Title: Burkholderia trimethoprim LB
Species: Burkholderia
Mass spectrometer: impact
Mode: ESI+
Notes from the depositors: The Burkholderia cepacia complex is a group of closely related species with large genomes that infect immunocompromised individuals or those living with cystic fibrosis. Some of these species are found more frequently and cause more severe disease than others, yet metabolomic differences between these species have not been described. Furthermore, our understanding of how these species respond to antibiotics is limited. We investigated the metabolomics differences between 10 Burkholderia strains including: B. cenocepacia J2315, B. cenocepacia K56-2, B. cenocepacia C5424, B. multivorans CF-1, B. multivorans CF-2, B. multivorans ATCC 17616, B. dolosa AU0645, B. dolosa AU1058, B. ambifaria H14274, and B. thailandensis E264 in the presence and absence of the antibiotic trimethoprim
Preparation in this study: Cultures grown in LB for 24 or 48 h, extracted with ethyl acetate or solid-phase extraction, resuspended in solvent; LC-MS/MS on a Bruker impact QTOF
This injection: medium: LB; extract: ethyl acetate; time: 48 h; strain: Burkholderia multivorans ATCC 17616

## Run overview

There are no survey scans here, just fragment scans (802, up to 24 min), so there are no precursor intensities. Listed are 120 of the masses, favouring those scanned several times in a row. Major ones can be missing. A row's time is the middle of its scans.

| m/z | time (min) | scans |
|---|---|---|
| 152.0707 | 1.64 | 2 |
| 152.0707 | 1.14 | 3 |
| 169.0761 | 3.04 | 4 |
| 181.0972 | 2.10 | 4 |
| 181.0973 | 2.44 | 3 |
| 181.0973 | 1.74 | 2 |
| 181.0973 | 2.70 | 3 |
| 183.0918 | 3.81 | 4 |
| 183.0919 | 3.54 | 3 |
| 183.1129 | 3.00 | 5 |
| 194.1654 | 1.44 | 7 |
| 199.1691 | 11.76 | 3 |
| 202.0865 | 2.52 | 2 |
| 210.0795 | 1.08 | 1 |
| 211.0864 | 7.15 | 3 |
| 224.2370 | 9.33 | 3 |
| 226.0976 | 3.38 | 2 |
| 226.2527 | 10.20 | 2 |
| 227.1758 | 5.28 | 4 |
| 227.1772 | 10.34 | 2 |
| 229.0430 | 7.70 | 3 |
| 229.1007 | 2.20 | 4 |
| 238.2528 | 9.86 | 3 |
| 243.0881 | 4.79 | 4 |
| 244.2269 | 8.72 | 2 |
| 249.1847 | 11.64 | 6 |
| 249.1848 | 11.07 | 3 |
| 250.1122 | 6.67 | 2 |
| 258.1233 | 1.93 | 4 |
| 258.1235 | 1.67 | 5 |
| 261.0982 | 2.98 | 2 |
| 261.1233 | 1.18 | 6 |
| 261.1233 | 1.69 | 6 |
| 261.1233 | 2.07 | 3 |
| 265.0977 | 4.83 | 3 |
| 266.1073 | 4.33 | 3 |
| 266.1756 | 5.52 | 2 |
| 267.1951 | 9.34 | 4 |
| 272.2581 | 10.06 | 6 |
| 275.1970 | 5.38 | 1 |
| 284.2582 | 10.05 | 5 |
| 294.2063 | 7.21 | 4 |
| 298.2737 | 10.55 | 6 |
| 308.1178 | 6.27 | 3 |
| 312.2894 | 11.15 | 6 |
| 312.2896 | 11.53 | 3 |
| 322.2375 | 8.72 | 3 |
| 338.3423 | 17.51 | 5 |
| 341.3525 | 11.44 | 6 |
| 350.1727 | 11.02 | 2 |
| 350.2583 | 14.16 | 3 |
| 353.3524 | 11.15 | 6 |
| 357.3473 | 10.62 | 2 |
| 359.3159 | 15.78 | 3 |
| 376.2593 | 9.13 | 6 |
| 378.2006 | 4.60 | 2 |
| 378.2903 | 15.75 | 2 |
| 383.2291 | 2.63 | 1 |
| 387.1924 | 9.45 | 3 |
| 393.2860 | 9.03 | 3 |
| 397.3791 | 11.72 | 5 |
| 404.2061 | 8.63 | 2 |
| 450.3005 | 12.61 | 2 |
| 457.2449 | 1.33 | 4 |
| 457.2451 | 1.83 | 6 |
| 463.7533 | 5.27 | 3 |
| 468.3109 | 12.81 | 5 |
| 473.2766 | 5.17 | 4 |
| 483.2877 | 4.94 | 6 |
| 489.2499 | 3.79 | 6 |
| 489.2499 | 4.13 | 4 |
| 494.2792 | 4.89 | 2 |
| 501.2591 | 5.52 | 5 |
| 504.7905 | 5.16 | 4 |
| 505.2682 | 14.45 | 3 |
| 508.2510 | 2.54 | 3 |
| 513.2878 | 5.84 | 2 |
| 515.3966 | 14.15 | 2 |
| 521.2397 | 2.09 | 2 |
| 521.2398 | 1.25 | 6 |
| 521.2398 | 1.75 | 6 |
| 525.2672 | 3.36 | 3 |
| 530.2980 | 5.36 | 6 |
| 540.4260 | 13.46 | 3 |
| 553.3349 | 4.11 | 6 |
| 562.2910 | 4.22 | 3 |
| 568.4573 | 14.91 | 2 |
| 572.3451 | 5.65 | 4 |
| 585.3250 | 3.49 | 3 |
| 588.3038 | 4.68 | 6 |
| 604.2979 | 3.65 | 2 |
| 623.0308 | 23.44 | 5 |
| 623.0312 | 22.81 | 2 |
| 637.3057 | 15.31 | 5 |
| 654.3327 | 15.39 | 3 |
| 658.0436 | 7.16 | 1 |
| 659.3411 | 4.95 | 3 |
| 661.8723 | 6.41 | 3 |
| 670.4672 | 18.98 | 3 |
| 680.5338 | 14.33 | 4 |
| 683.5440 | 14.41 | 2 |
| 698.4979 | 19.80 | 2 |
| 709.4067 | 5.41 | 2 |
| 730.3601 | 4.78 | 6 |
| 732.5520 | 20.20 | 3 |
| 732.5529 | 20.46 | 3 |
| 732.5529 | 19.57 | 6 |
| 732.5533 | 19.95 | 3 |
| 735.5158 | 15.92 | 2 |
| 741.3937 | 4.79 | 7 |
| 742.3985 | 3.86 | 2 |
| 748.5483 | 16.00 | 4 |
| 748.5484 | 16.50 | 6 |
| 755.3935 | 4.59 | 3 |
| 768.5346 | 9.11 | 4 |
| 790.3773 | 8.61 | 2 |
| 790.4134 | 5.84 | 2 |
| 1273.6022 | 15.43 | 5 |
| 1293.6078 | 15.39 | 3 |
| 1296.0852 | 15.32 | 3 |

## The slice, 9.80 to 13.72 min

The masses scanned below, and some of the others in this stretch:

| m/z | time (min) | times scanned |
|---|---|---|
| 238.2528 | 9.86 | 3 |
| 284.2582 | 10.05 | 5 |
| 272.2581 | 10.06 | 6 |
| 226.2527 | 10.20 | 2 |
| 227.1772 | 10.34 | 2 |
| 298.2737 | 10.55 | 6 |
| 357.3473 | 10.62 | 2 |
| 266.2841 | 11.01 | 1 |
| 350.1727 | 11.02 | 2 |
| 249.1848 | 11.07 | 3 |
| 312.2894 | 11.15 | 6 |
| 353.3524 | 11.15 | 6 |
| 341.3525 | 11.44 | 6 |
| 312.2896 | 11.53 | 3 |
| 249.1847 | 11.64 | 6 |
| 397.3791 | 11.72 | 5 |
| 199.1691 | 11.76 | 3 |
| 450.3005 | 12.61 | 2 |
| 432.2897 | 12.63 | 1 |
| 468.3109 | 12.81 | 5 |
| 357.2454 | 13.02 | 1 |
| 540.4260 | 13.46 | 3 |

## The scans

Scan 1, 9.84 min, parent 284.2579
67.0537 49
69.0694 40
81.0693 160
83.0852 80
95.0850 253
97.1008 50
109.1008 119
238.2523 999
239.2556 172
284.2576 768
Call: Likely formula C17H33NO2 ([M+H]+, ion C17H34NO2+). (p = 0.96).
Possible structures for C17H33NO2 [M+H]+ (probability):
- CCCCCCCCCCCC1CCCC(C(=O)O)N1 (in silico), p=9%
- CCCCCCC=CCCCCCCCC(N)C(=O)O (in silico), p=8%
- 5-dodecylpyrrolidine-2-carboxylic acid, CCCCCCCCCCCCC1CCC(C(=O)O)N1, p=8%
- something else, p=75%
Peak formulas, by exact mass:
- 67.0537 = C5H7+
- 81.0693 = C6H9+
- 83.0852 = C6H11+
- 95.0850 = C7H11+
- 97.1008 = C7H13+
- 109.1008 = C8H13+
- 238.2523 = C16H32N+ (CH2O2 lost)
- 284.2576 = C17H34NO2+ (precursor)

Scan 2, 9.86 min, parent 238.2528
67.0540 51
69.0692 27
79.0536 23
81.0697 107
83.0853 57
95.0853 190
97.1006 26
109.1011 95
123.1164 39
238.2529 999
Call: The ion is C16H32N+. (p = 1.00).
Peak formulas, by exact mass:
- 67.0540 = C5H7+
- 69.0692 = C5H9+
- 79.0536 = C6H7+
- 81.0697 = C6H9+
- 83.0853 = C6H11+
- 95.0853 = C7H11+
- 97.1006 = C7H13+
- 109.1011 = C8H13+
- 123.1164 = C9H15+
- 238.2529 = C16H32N+ (precursor)

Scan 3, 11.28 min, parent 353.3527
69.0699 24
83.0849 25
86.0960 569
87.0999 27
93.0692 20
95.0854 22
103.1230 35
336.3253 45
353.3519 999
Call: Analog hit: a known compound | CCCCCCCCCCCCCCC(=O)NCCCCCN | [M+H]+ | delta +26.0157 | +C2H2. 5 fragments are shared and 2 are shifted. Ion C22H45N2O+, neutral C22H44N2O. Suggests C2H2 more (two carbons and a double bond). The formula is firmer than the structure.
Peak formulas, by exact mass:
- 83.0849 = C6H11+
- 86.0960 = C5H12N+
- 95.0854 = C7H11+
- 103.1230 = C5H15N2+
- 336.3253 = C22H42NO+ (NH3 lost)
- 353.3519 = C22H45N2O+ (precursor)

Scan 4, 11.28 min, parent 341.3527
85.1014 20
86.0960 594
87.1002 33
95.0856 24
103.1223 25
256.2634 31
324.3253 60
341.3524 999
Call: Likely formula C21H44N2O ([M+H]+, ion C21H45N2O+). (p = 0.99). Class: Fatty Acyls.
Possible structures for C21H44N2O [M+H]+ (probability):
- N-(5-aminopentyl)hexadecanamide, CCCCCCCCCCCCCCCC(=O)NCCCCCN (in silico), p=11%
- something else, p=89%
Peak formulas, by exact mass:
- 86.0960 = C5H12N+
- 95.0856 = C7H11+
- 103.1223 = C5H15N2+
- 256.2634 = C16H34NO+ (C5H11N lost)
- 324.3253 = C21H42NO+ (NH3 lost)
- 341.3524 = C21H45N2O+ (precursor)

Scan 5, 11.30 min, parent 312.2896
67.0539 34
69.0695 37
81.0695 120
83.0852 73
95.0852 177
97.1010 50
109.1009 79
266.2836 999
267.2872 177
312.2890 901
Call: Likely formula C19H37NO2 ([M+H]+, ion C19H38NO2+). (p = 0.96).
Peak formulas, by exact mass:
- 81.0695 = C6H9+
- 83.0852 = C6H11+
- 95.0852 = C7H11+
- 97.1010 = C7H13+
- 109.1009 = C8H13+
- 266.2836 = C18H36N+ (CH2O2 lost)
- 312.2890 = C19H38NO2+ (precursor)

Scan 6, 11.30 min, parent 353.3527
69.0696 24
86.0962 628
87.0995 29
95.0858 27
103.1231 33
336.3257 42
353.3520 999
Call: Likely formula C22H44N2O ([M+H]+, ion C22H45N2O+). (p = 0.96).
Peak formulas, by exact mass:
- 86.0962 = C5H12N+
- 95.0858 = C7H11+
- 103.1231 = C5H15N2+
- 336.3257 = C22H42NO+ (NH3 lost)
- 353.3520 = C22H45N2O+ (precursor)

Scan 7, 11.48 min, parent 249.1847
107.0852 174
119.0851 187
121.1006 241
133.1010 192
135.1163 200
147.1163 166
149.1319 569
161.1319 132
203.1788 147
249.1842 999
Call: The ion is C16H25O2+. (p = 1.00).
Peak formulas, by exact mass:
- 107.0852 = C8H11+
- 119.0851 = C9H11+
- 121.1006 = C9H13+
- 133.1010 = C10H13+
- 135.1163 = C10H15+
- 147.1163 = C11H15+
- 149.1319 = C11H17+
- 161.1319 = C12H17+ (C4H8O2 lost)
- 203.1788 = C15H23+ (CH2O2 lost)
- 249.1842 = C16H25O2+ (precursor)

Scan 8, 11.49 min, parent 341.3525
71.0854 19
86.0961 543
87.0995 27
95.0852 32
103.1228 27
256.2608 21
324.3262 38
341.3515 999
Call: Likely formula C21H44N2O ([M+H]+, ion C21H45N2O+). (p = 0.99). Class: Fatty Acyls.
Possible structures for C21H44N2O [M+H]+ (probability):
- N-(5-aminopentyl)hexadecanamide, CCCCCCCCCCCCCCCC(=O)NCCCCCN (in silico), p=11%
- something else, p=89%
Peak formulas, by exact mass:
- 86.0961 = C5H12N+
- 95.0852 = C7H11+
- 103.1228 = C5H15N2+
- 324.3262 = C21H42NO+ (NH3 lost)
- 341.3515 = C21H45N2O+ (precursor)

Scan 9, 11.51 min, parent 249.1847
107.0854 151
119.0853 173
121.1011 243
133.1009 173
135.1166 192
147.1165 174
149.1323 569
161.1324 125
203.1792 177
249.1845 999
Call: The ion is C16H25O2+. (p = 1.00).
Peak formulas, by exact mass:
- 107.0854 = C8H11+
- 119.0853 = C9H11+
- 121.1011 = C9H13+
- 133.1009 = C10H13+
- 135.1166 = C10H15+
- 147.1165 = C11H15+
- 149.1323 = C11H17+
- 161.1324 = C12H17+ (C4H8O2 lost)
- 203.1792 = C15H23+ (CH2O2 lost)
- 249.1845 = C16H25O2+ (precursor)

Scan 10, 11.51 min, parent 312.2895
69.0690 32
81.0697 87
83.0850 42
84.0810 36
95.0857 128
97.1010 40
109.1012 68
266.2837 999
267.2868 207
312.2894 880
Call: Likely formula C19H37NO2 ([M+H]+, ion C19H38NO2+). (p = 0.96). Class: Carboxylic acids and derivatives.
Peak formulas, by exact mass:
- 81.0697 = C6H9+
- 83.0850 = C6H11+
- 95.0857 = C7H11+
- 109.1012 = C8H13+
- 266.2837 = C18H36N+ (CH2O2 lost)
- 312.2894 = C19H38NO2+ (precursor)

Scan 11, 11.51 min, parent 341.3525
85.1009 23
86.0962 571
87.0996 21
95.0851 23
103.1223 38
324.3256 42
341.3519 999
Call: Likely formula C21H44N2O ([M+H]+, ion C21H45N2O+). (p = 0.99). Class: Fatty Acyls.
Possible structures for C21H44N2O [M+H]+ (probability):
- N-(5-aminopentyl)hexadecanamide, CCCCCCCCCCCCCCCC(=O)NCCCCCN (in silico), p=11%
- something else, p=89%
Peak formulas, by exact mass:
- 85.1009 = C6H13+
- 86.0962 = C5H12N+
- 95.0851 = C7H11+
- 103.1223 = C5H15N2+
- 324.3256 = C21H42NO+ (NH3 lost)
- 341.3519 = C21H45N2O+ (precursor)

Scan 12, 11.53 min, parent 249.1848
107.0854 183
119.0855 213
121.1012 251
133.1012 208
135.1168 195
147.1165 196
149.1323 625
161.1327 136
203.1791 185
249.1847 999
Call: The ion is C16H25O2+. (p = 1.00).
Peak formulas, by exact mass:
- 107.0854 = C8H11+
- 119.0855 = C9H11+
- 121.1012 = C9H13+
- 133.1012 = C10H13+
- 135.1168 = C10H15+
- 147.1165 = C11H15+
- 149.1323 = C11H17+
- 161.1327 = C12H17+ (C4H8O2 lost)
- 203.1791 = C15H23+ (CH2O2 lost)
- 249.1847 = C16H25O2+ (precursor)

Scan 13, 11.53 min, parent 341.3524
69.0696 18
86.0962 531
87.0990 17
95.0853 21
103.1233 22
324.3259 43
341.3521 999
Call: Likely formula C21H44N2O ([M+H]+, ion C21H45N2O+). (p = 0.99). Class: Fatty Acyls.
Possible structures for C21H44N2O [M+H]+ (probability):
- N-(5-aminopentyl)hexadecanamide, CCCCCCCCCCCCCCCC(=O)NCCCCCN (in silico), p=11%
- something else, p=89%
Peak formulas, by exact mass:
- 86.0962 = C5H12N+
- 95.0853 = C7H11+
- 103.1233 = C5H15N2+
- 324.3259 = C21H42NO+ (NH3 lost)
- 341.3521 = C21H45N2O+ (precursor)

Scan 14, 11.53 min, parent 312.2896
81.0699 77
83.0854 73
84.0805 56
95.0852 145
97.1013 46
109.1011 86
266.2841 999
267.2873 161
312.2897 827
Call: Likely formula C19H37NO2 ([M+H]+, ion C19H38NO2+). (p = 0.96). Class: Carboxylic acids and derivatives.
Peak formulas, by exact mass:
- 81.0699 = C6H9+
- 83.0854 = C6H11+
- 84.0805 = C5H10N+
- 95.0852 = C7H11+
- 97.1013 = C7H13+
- 109.1011 = C8H13+
- 266.2841 = C18H36N+ (CH2O2 lost)
- 312.2897 = C19H38NO2+ (precursor)

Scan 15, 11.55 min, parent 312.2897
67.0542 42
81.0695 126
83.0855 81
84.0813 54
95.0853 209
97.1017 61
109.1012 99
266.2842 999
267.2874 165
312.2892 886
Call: Likely formula C19H37NO2 ([M+H]+, ion C19H38NO2+). (p = 0.96).
Peak formulas, by exact mass:
- 67.0542 = C5H7+
- 81.0695 = C6H9+
- 83.0855 = C6H11+
- 84.0813 = C5H10N+
- 95.0853 = C7H11+
- 97.1017 = C7H13+
- 109.1012 = C8H13+
- 266.2842 = C18H36N+ (CH2O2 lost)
- 312.2892 = C19H38NO2+ (precursor)

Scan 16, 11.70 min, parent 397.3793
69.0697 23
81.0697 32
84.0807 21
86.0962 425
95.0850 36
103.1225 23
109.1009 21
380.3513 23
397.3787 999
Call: Likely formula C24H48N2O2 ([M+H]+, ion C24H49N2O2+). (p = 0.87).
Peak formulas, by exact mass:
- 69.0697 = C5H9+
- 81.0697 = C6H9+
- 84.0807 = C5H10N+
- 86.0962 = C5H12N+
- 95.0850 = C7H11+
- 103.1225 = C5H15N2+
- 109.1009 = C8H13+
- 380.3513 = C24H46NO2+ (NH3 lost)
- 397.3787 = C24H49N2O2+ (precursor)

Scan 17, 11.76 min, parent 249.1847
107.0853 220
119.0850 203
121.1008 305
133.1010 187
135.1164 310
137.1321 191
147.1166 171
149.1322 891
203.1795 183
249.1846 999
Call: The ion is C16H25O2+. (p = 1.00).
Peak formulas, by exact mass:
- 107.0853 = C8H11+
- 119.0850 = C9H11+
- 121.1008 = C9H13+
- 133.1010 = C10H13+
- 135.1164 = C10H15+
- 137.1321 = C10H17+
- 147.1166 = C11H15+
- 149.1322 = C11H17+
- 203.1795 = C15H23+ (CH2O2 lost)
- 249.1846 = C16H25O2+ (precursor)

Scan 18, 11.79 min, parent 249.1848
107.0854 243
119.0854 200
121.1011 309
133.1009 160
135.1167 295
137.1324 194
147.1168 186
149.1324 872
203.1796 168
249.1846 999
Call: The ion is C16H25O2+. (p = 1.00).
Peak formulas, by exact mass:
- 107.0854 = C8H11+
- 119.0854 = C9H11+
- 121.1011 = C9H13+
- 133.1009 = C10H13+
- 135.1167 = C10H15+
- 137.1324 = C10H17+
- 147.1168 = C11H15+
- 149.1324 = C11H17+
- 203.1796 = C15H23+ (CH2O2 lost)
- 249.1846 = C16H25O2+ (precursor)

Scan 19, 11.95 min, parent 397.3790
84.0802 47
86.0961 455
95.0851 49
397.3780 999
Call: The ion is C24H49N2O2+. (p = 0.99).
Peak formulas, by exact mass:
- 84.0802 = C5H10N+
- 86.0961 = C5H12N+
- 95.0851 = C7H11+
- 397.3780 = C24H49N2O2+ (precursor)

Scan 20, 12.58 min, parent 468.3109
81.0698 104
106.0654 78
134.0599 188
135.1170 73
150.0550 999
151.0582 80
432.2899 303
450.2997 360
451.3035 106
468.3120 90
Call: The ion is C29H42NO4+. (p = 0.99). Class: Prenol lipids.
Peak formulas, by exact mass:
- 81.0698 = C6H9+
- 106.0654 = C7H8N+
- 134.0599 = C8H8NO+
- 135.1170 = C10H15+
- 150.0550 = C8H8NO2+
- 432.2899 = C29H38NO2+ (2 H2O lost)
- 450.2997 = C29H40NO3+ (H2O lost)
- 468.3120 = C29H42NO4+ (precursor)

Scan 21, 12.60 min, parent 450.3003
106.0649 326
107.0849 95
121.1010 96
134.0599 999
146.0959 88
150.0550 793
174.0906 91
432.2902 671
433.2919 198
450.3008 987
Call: Tentative composition C29H40NO3+. (p = 0.70).
Peak formulas, by exact mass:
- 106.0649 = C7H8N+
- 107.0849 = C8H11+
- 121.1010 = C9H13+
- 134.0599 = C8H8NO+
- 146.0959 = C10H12N+
- 150.0550 = C8H8NO2+
- 174.0906 = C11H12NO+
- 432.2902 = C29H38NO2+ (H2O lost)
- 450.3008 = C29H40NO3+ (precursor)

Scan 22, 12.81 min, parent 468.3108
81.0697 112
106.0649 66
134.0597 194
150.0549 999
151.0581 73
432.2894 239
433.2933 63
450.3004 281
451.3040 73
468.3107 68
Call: The ion is C29H42NO4+. (p = 0.99). Class: Prenol lipids.
Peak formulas, by exact mass:
- 81.0697 = C6H9+
- 106.0649 = C7H8N+
- 134.0597 = C8H8NO+
- 150.0549 = C8H8NO2+
- 432.2894 = C29H38NO2+ (2 H2O lost)
- 450.3004 = C29H40NO3+ (H2O lost)
- 468.3107 = C29H42NO4+ (precursor)

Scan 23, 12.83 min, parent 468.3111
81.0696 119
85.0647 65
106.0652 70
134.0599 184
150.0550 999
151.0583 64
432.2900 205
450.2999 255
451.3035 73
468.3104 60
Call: The ion is C29H42NO4+. (p = 0.99). Class: Prenol lipids.
Peak formulas, by exact mass:
- 81.0696 = C6H9+
- 85.0647 = C5H9O+
- 106.0652 = C7H8N+
- 134.0599 = C8H8NO+
- 150.0550 = C8H8NO2+
- 432.2900 = C29H38NO2+ (2 H2O lost)
- 450.2999 = C29H40NO3+ (H2O lost)
- 468.3104 = C29H42NO4+ (precursor)

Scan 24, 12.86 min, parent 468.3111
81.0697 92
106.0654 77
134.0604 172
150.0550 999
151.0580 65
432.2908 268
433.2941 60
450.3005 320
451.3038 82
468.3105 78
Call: The ion is C29H42NO4+. (p = 0.99). Class: Prenol lipids.
Peak formulas, by exact mass:
- 81.0697 = C6H9+
- 106.0654 = C7H8N+
- 134.0604 = C8H8NO+
- 150.0550 = C8H8NO2+
- 432.2908 = C29H38NO2+ (2 H2O lost)
- 450.3005 = C29H40NO3+ (H2O lost)
- 468.3105 = C29H42NO4+ (precursor)

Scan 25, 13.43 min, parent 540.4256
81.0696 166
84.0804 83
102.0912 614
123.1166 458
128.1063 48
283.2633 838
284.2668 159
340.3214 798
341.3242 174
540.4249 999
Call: The ion is C31H58NO6+. (p = 0.99). Class: Fatty Acyls.
Peak formulas, by exact mass:
- 81.0696 = C6H9+
- 84.0804 = C5H10N+
- 102.0912 = C5H12NO+
- 123.1166 = C9H15+
- 128.1063 = C7H14NO+
- 283.2633 = C18H35O2+
- 340.3214 = C21H42NO2+
- 540.4249 = C31H58NO6+ (precursor)

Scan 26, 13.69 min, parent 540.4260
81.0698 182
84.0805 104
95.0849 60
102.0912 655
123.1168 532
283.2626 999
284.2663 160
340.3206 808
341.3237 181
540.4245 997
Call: The ion is C31H58NO6+. (p = 0.99).
Peak formulas, by exact mass:
- 81.0698 = C6H9+
- 84.0805 = C5H10N+
- 95.0849 = C7H11+
- 102.0912 = C5H12NO+
- 123.1168 = C9H15+
- 283.2626 = C18H35O2+
- 340.3206 = C21H42NO2+
- 540.4245 = C31H58NO6+ (precursor)

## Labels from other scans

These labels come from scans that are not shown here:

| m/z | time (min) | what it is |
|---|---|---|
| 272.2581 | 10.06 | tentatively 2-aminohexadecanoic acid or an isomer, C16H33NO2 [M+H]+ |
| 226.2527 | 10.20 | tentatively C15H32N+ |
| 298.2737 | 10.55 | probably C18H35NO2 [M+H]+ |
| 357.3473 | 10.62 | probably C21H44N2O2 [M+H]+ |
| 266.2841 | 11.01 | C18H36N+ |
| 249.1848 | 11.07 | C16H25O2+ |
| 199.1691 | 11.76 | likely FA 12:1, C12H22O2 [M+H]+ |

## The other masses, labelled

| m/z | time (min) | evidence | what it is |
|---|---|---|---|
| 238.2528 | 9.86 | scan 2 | C16H32N+ |
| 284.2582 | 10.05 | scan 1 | probably C17H33NO2 [M+H]+ |
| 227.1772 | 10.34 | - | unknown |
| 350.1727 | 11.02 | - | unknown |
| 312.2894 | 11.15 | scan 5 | probably C19H37NO2 [M+H]+ |
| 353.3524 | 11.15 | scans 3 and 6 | probably C22H44N2O [M+H]+ |
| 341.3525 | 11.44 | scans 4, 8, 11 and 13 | probably C21H44N2O [M+H]+ |
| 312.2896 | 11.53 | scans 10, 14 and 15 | probably C19H37NO2 [M+H]+ |
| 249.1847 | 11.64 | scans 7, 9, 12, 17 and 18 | C16H25O2+ |
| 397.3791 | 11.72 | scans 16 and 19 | probably C24H48N2O2 [M+H]+ |
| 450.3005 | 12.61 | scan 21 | tentatively C29H40NO3+ |
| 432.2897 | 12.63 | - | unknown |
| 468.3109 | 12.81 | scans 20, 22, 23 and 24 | C29H42NO4+ |
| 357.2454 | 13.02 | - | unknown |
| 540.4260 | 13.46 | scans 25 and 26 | C31H58NO6+ |